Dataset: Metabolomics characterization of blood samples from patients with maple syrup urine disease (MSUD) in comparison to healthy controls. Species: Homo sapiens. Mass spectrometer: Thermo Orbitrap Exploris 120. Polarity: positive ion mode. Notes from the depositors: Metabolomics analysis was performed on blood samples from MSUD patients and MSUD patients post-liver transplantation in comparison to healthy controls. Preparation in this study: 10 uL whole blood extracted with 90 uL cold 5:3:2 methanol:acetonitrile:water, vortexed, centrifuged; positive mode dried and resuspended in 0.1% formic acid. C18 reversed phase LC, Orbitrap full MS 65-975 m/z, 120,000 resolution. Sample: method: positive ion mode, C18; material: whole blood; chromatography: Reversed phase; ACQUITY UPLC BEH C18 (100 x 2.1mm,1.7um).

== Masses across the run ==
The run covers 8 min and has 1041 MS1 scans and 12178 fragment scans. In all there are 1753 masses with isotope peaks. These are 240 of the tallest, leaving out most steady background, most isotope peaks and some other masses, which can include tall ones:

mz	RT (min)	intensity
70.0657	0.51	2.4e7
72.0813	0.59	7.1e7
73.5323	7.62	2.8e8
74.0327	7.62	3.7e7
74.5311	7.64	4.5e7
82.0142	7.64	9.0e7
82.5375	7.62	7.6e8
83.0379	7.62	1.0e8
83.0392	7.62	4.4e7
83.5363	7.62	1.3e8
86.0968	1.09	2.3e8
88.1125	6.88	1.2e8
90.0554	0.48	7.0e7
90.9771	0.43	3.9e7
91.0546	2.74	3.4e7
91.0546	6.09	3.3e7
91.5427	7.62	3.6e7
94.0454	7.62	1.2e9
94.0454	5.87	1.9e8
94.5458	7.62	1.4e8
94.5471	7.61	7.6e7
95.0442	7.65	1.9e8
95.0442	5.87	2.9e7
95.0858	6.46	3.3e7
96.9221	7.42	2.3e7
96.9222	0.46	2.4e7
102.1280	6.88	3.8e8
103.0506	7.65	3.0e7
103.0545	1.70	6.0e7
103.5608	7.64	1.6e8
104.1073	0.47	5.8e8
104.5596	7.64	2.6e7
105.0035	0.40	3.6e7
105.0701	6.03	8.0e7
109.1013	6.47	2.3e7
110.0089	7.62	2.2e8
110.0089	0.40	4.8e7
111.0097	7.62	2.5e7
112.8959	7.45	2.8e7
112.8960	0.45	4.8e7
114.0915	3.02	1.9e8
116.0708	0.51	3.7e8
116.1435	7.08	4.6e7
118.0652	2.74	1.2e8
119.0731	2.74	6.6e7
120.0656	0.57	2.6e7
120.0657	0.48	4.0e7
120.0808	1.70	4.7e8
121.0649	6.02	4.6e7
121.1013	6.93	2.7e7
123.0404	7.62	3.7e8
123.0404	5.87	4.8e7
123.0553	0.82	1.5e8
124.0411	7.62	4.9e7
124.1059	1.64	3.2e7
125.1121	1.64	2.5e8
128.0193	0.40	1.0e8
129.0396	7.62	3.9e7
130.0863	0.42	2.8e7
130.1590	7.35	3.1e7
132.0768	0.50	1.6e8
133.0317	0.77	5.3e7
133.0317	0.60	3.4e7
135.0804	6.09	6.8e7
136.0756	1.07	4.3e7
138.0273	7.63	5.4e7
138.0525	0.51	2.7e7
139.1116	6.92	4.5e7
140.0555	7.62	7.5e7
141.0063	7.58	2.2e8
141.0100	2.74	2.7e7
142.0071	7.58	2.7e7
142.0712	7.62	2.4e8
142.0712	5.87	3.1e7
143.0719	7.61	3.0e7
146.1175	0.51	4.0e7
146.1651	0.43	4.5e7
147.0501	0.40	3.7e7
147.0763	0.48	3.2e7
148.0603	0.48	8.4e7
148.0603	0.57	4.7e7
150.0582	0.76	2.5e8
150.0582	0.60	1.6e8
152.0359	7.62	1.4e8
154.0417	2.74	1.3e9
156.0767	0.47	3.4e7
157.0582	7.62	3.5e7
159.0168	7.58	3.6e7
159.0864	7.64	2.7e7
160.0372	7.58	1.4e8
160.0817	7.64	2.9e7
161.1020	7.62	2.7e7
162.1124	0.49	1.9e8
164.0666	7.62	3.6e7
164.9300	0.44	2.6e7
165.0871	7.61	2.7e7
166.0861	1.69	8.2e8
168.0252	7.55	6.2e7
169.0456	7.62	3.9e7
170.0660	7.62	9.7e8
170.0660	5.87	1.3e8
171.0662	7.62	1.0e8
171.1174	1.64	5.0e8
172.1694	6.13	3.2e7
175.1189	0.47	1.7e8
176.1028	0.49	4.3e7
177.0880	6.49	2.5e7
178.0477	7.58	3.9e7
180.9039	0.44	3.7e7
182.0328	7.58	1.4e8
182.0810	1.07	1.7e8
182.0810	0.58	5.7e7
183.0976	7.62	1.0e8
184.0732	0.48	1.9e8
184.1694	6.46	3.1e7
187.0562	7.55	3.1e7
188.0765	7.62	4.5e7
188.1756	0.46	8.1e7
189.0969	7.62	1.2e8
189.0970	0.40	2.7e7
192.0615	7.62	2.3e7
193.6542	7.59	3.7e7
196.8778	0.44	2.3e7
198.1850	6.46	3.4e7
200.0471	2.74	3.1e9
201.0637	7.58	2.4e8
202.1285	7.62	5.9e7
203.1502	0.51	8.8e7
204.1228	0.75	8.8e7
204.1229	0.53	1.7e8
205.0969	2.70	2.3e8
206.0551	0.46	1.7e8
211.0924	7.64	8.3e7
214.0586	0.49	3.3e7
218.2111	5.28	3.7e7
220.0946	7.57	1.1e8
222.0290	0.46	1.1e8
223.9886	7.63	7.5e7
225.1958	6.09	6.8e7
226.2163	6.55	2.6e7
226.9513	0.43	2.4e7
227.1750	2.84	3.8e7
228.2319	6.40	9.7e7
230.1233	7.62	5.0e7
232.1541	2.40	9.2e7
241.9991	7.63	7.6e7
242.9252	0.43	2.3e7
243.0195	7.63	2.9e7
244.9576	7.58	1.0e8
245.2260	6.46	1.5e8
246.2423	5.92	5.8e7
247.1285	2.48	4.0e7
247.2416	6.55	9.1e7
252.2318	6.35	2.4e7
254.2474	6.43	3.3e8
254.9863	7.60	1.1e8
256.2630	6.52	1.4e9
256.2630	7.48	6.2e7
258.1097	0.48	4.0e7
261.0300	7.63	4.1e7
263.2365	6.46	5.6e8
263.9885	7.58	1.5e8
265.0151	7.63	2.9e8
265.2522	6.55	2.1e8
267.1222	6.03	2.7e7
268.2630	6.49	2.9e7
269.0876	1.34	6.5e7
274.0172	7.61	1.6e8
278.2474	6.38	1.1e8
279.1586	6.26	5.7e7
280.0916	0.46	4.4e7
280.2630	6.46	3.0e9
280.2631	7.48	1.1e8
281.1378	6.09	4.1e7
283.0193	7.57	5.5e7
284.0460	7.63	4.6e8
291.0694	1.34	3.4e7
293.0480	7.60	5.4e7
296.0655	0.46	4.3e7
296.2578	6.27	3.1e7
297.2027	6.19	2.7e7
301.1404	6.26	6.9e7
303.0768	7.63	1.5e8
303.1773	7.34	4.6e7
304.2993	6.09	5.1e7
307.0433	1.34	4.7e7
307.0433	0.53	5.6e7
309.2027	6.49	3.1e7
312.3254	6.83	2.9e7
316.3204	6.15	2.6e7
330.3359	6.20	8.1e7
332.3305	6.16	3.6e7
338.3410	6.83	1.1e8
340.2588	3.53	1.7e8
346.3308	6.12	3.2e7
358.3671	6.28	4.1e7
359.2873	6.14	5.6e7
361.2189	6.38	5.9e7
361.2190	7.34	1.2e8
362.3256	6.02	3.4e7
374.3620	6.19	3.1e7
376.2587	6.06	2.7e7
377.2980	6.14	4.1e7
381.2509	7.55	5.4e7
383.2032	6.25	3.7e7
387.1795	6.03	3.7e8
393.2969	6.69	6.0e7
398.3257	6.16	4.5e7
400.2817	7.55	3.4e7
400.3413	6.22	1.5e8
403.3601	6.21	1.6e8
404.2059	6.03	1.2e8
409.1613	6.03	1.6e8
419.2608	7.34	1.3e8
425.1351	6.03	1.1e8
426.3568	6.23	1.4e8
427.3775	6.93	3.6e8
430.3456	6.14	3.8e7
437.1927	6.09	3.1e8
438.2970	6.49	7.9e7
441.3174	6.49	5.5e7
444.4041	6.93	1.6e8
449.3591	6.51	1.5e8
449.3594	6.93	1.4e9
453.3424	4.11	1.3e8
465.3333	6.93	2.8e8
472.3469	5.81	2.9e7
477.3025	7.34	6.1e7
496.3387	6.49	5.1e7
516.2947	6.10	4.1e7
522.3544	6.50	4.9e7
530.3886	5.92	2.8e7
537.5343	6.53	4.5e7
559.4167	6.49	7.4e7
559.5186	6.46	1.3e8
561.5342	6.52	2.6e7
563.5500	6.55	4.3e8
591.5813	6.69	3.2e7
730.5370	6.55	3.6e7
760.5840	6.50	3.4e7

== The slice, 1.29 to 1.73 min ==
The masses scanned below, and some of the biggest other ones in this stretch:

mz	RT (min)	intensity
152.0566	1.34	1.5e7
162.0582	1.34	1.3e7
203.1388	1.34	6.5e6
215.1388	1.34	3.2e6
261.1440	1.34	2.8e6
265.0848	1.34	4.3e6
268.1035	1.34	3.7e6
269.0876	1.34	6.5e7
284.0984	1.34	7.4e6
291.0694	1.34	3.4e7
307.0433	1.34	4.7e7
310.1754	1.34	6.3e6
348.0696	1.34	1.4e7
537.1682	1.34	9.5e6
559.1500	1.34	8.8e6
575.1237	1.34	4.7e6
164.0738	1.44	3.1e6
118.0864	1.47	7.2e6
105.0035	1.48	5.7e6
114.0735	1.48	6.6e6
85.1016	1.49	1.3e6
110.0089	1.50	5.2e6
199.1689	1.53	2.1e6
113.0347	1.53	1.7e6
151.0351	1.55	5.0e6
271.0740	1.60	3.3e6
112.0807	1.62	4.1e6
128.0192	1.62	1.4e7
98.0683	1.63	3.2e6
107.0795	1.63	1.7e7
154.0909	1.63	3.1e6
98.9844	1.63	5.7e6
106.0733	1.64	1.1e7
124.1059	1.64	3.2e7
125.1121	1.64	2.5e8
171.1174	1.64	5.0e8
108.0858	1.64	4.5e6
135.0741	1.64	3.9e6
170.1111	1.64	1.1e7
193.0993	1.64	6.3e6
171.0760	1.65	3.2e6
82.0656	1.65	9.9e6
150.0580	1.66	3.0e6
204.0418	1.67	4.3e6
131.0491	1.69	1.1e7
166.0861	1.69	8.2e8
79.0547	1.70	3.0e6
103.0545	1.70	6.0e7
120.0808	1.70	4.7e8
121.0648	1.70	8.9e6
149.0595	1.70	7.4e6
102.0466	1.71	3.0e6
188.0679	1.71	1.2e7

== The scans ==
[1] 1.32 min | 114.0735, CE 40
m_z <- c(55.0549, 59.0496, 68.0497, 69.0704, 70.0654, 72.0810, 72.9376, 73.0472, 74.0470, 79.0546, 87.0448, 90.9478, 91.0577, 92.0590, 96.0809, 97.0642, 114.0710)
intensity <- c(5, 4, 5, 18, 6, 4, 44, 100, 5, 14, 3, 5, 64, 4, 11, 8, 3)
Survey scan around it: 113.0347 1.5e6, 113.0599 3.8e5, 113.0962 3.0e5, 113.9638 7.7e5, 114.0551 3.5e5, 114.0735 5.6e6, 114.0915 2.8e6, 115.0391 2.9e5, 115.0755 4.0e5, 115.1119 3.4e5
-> No annotation.

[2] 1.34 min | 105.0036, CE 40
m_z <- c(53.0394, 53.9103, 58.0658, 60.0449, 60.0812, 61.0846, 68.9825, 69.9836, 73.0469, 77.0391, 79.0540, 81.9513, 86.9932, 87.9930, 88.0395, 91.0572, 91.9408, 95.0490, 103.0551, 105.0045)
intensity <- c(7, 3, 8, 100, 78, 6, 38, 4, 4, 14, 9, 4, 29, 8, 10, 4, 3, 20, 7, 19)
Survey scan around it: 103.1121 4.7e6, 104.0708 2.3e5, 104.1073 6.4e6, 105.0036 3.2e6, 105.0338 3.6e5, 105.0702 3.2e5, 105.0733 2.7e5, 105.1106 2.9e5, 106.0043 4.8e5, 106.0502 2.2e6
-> Losses from the precursor: H2O to 86.9932, 2 H2O to 68.9825.

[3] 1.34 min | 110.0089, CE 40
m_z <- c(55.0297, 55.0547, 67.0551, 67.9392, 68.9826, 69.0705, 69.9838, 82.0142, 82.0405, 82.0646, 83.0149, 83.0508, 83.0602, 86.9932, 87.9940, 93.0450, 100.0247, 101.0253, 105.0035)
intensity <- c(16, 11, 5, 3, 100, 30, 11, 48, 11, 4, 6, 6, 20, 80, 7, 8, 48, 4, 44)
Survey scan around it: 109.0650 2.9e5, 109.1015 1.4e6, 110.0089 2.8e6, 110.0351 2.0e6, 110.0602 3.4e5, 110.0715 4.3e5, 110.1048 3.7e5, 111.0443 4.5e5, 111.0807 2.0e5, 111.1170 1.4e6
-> Probably not a sample metabolite as such: magnesium adduct ion, MgC3H4NO2+. The spectrum may be mixed.

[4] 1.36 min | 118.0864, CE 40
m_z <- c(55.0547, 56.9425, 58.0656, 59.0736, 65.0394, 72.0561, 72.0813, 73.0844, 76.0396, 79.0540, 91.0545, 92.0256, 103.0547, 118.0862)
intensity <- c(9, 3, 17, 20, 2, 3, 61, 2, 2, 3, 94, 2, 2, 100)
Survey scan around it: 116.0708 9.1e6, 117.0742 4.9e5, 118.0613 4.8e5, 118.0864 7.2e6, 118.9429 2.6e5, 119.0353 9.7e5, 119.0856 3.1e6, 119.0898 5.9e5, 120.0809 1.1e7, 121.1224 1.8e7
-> Composition C5H12NO2+; not identified further.
Assigned peaks: m/z 55.0547 C4H7+; m/z 58.0656 C3H8N+; m/z 72.0813 C4H10N+; m/z 118.0862 precursor

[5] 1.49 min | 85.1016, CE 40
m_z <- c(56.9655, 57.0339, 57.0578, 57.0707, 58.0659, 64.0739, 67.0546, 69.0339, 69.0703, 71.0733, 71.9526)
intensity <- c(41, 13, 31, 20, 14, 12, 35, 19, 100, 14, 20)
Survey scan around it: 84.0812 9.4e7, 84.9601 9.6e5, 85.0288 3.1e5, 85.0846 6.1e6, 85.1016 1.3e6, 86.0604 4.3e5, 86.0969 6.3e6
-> Ion formula probably C6H13+. The spectrum may be mixed.

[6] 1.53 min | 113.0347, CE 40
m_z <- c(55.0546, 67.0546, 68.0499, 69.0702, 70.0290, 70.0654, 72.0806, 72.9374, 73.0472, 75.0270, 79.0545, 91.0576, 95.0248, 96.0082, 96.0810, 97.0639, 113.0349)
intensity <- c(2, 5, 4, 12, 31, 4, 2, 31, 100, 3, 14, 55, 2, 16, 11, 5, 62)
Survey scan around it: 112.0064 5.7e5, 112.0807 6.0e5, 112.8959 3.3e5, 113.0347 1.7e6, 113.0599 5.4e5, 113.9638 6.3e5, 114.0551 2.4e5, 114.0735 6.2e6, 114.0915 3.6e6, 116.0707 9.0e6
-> Composition C4H5N2O2+; not identified further. Much of the strong signal is not assigned to this ion.

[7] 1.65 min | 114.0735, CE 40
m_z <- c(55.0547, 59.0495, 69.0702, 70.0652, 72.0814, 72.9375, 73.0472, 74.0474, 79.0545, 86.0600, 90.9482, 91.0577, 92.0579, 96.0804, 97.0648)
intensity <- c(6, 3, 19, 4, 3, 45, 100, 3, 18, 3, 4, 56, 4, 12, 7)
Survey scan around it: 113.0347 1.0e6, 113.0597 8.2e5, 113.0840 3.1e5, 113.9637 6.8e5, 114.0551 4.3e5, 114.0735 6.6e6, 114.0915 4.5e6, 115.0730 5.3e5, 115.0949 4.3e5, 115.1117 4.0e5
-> Unassigned.

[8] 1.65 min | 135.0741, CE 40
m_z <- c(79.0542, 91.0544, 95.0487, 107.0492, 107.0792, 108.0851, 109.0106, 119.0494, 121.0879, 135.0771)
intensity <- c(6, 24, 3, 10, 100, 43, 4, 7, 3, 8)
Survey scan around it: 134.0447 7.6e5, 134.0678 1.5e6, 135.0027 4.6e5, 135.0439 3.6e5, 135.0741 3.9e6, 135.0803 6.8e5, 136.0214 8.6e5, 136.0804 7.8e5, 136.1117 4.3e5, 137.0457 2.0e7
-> Losses from the precursor: CO to 107.0792.

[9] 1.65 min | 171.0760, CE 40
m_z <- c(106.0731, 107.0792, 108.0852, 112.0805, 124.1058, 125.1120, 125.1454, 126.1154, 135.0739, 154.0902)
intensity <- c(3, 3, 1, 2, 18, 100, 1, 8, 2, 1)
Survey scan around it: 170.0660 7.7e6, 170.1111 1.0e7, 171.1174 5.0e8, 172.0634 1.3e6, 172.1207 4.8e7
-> Ion formula probably C7H11N2O3+. This ion alone may not settle the call. Much of the strong signal is not assigned to this ion. The spectrum may be mixed.

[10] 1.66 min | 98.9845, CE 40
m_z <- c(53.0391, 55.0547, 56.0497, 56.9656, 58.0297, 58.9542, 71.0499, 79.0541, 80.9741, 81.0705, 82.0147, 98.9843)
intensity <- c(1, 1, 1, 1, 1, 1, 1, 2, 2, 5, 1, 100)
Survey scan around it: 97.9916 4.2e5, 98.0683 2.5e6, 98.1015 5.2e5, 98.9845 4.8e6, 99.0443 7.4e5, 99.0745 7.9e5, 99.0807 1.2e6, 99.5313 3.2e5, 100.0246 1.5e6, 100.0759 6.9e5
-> Losses from the precursor: H2O to 80.9741.

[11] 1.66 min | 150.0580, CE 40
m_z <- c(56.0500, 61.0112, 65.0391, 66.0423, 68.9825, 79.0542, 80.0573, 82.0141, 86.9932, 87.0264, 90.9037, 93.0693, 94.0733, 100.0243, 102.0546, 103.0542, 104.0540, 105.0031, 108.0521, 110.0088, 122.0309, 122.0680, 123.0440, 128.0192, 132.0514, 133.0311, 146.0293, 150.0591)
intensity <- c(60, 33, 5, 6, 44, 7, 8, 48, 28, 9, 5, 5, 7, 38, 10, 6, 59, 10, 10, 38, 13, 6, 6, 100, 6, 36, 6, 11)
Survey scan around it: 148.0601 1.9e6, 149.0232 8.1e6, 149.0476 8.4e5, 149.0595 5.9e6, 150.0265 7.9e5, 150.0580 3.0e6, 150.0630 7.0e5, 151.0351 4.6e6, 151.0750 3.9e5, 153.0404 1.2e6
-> Composition C5H12NO2S+; not identified further. Much of the strong signal is not assigned to this ion.

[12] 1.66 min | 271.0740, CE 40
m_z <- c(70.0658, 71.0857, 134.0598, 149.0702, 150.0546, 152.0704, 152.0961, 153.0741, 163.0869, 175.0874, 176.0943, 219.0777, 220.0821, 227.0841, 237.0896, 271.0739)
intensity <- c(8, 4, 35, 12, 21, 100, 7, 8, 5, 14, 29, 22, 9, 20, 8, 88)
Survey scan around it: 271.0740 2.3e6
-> [M+H]+ of C11H14N2O4S; best candidate, uncertain: Cc1ncc(CO)c(C2NC(C(=O)O)CS2)c1O. Likely class: Carboxylic acids and derivatives.
Assigned peaks: m/z 70.0658 C4H8N+; m/z 134.0598 C8H8NO+; m/z 149.0702 C8H9N2O+; m/z 150.0546 C8H8NO2+; m/z 152.0704 C8H10NO2+; m/z 163.0869 C9H11N2O+; m/z 175.0874 C10H11N2O+; m/z 176.0943 C10H12N2O+•; m/z 227.0841 C10H15N2O2S+; m/z 271.0739 precursor
Structure candidates for C11H14N2O4S [M+H]+, most likely first: Cc1ncc(CO)c(C2NC(C(=O)O)CS2)c1O: 55%; Cc1ncc(CO)c(C=NC(CS)C(=O)O)c1O (in silico): 7%; not listed: 38%

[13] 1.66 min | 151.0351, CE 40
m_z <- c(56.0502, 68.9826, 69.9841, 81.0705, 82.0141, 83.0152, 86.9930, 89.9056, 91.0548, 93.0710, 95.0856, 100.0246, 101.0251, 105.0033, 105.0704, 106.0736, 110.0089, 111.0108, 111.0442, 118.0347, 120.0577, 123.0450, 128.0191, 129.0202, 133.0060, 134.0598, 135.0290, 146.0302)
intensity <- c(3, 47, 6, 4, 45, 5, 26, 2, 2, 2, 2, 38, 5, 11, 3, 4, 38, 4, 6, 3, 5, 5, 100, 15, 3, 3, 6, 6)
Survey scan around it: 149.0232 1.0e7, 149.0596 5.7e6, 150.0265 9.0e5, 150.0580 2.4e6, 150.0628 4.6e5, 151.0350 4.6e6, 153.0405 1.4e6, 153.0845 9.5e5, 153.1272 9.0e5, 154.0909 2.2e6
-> Probably not a sample metabolite as such: magnesium adduct ion, MgC5H7N2O2+.

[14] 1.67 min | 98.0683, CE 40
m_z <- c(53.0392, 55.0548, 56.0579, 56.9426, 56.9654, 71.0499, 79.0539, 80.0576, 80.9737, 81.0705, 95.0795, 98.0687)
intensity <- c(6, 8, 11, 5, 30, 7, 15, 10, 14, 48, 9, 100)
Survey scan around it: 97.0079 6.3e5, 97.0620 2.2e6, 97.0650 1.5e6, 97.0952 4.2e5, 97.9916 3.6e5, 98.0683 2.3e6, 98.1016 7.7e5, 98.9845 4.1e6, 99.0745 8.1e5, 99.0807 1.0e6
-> Ion formula probably C6H9O+. What was isolated is the M+1 isotope of that ion.

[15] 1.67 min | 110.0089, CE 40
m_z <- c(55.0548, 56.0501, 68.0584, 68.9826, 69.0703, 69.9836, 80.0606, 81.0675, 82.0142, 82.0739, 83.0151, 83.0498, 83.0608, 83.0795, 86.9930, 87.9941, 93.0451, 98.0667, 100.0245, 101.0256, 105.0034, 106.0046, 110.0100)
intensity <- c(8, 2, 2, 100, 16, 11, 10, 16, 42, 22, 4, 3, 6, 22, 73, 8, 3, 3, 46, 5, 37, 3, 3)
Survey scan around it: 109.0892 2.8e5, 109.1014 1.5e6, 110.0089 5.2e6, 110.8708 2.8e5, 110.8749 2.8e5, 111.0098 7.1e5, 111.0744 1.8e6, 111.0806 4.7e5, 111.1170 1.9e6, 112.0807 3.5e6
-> Probably not a sample metabolite as such: magnesium adduct ion, MgC3H4NO2+.

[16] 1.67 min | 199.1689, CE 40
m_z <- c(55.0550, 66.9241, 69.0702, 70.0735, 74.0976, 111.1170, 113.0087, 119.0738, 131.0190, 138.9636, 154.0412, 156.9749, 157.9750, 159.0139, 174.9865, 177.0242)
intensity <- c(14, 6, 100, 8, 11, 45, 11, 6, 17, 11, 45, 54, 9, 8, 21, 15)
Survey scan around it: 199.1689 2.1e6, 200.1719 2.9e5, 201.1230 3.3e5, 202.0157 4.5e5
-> Ion C12H23O2+, likely [M+H]+ of C12H22O2; structure open. Much of the strong signal is not assigned to this ion.

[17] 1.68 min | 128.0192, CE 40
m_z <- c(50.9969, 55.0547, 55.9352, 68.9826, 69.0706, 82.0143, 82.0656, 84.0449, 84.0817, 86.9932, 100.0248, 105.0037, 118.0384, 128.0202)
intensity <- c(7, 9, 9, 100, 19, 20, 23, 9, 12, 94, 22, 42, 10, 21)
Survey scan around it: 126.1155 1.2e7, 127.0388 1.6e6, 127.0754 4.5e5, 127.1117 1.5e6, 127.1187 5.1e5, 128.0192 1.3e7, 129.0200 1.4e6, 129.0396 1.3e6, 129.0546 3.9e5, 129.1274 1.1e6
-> Probably not a sample metabolite as such: magnesium adduct ion, MgC3H6NO3+.

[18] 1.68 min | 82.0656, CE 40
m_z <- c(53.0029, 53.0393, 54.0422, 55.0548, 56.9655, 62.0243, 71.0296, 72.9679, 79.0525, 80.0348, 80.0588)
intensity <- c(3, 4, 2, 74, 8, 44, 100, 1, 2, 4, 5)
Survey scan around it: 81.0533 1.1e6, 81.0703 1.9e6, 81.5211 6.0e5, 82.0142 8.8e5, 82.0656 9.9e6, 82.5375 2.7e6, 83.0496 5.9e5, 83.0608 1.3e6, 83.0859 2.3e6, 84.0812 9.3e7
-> Losses from the precursor: HCN to 55.0548. By mass alone: 55.0548 C4H7+.

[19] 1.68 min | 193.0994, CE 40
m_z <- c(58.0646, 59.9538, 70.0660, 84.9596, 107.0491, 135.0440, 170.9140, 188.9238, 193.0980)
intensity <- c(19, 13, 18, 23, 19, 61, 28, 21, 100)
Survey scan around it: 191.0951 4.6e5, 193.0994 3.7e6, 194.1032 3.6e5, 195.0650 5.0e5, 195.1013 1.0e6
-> By mass alone: 58.0646 C3H8N+.

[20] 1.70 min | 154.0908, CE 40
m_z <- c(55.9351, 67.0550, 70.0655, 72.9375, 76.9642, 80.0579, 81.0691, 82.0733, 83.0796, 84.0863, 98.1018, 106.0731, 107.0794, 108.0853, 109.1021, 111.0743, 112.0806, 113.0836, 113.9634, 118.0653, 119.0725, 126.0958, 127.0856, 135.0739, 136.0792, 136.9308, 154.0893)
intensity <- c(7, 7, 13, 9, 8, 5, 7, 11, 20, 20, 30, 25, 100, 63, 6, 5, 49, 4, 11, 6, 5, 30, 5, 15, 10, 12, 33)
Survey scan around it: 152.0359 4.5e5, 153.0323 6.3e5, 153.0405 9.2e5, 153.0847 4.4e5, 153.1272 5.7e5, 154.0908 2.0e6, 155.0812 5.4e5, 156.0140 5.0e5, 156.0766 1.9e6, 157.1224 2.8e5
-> Losses from the precursor: CO to 126.0958, C2H2O to 112.0806, CH2O2 to 108.0853.

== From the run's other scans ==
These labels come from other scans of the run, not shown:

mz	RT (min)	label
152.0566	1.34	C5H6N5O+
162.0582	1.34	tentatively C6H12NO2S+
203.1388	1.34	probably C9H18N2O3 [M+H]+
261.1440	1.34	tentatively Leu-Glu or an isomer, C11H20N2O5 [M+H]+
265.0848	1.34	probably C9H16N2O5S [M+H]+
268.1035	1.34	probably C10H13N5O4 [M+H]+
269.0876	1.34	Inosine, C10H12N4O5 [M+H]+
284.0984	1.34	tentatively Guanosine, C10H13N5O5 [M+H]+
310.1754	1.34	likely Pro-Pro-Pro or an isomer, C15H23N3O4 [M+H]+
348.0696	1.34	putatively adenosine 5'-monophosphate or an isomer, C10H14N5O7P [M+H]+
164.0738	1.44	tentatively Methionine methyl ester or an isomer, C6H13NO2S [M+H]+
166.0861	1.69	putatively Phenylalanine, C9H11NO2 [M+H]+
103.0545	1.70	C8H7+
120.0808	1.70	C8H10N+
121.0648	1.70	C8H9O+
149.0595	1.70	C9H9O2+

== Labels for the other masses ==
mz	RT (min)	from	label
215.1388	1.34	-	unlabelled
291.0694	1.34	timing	probably [M+Na]+ of the molecule that gives 269.0876 (Inosine)
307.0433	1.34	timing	probably [M+K]+ of the molecule that gives 269.0876 (Inosine)
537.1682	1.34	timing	probably [2M+H]+ of the molecule that gives 269.0876 (Inosine)
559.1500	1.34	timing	probably [2M+Na]+ of the molecule that gives 269.0876 (Inosine)
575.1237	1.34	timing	probably [2M+K]+ of the molecule that gives 269.0876 (Inosine)
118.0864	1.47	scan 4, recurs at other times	C5H12NO2+ (perhaps background, or a peak's tail)
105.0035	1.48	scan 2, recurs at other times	unlabelled (perhaps background, or a peak's tail)
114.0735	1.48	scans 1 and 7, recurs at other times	unlabelled (perhaps background, or a peak's tail)
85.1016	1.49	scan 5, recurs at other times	tentatively C6H13+ (the spectrum may be mixed) (perhaps background, or a peak's tail)
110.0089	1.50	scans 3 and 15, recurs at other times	probably a magnesium adduct ion (perhaps background, or a peak's tail)
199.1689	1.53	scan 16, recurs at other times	probably C12H22O2 [M+H]+ (the spectrum may be mixed) (perhaps background, or a peak's tail)
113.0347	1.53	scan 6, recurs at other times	probably C4H5N2O2+ (the spectrum may be mixed) (perhaps background, or a peak's tail)
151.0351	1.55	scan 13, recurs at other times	probably a magnesium adduct ion (perhaps background, or a peak's tail)
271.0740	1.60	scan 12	tentatively Cc1ncc(CO)c(C2NC(C(=O)O)CS2)c1O, C11H14N2O4S [M+H]+
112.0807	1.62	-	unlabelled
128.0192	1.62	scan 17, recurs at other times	probably a magnesium adduct ion (perhaps background, or a peak's tail)
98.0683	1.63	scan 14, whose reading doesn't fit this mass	unlabelled
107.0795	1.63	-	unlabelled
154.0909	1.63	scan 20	unlabelled
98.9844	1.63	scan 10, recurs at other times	unlabelled (perhaps background, or a peak's tail)
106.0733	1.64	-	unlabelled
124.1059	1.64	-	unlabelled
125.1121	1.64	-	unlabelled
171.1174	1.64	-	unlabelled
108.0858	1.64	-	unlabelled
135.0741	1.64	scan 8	unlabelled
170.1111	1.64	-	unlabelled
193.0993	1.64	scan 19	unlabelled
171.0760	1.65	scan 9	tentatively C7H11N2O3+ (the spectrum may be mixed)
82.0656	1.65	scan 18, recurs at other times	unlabelled (perhaps background, or a peak's tail)
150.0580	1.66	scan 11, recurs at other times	probably C5H12NO2S+ (the spectrum may be mixed) (perhaps background, or a peak's tail)
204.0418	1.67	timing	probably [M+K]+ of the molecule that gives 166.0861 (putatively Phenylalanine)
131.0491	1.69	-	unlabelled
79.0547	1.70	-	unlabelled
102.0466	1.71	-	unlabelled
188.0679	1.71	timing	probably [M+Na]+ of the molecule that gives 166.0861 (putatively Phenylalanine)

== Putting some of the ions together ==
- At 1.34 min, 6 masses probably come from one molecule, Inosine (C10H12N4O5): 269.0876 [M+H]+, 291.0694 [M+Na]+, 307.0433 [M+K]+, 537.1682 [2M+H]+, 559.1500 [2M+Na]+ and 575.1237 [2M+K]+.
- At 1.69 min, 3 masses probably come from one molecule, putatively Phenylalanine (C9H11NO2): 166.0861 [M+H]+, 188.0679 [M+Na]+ and 204.0418 [M+K]+.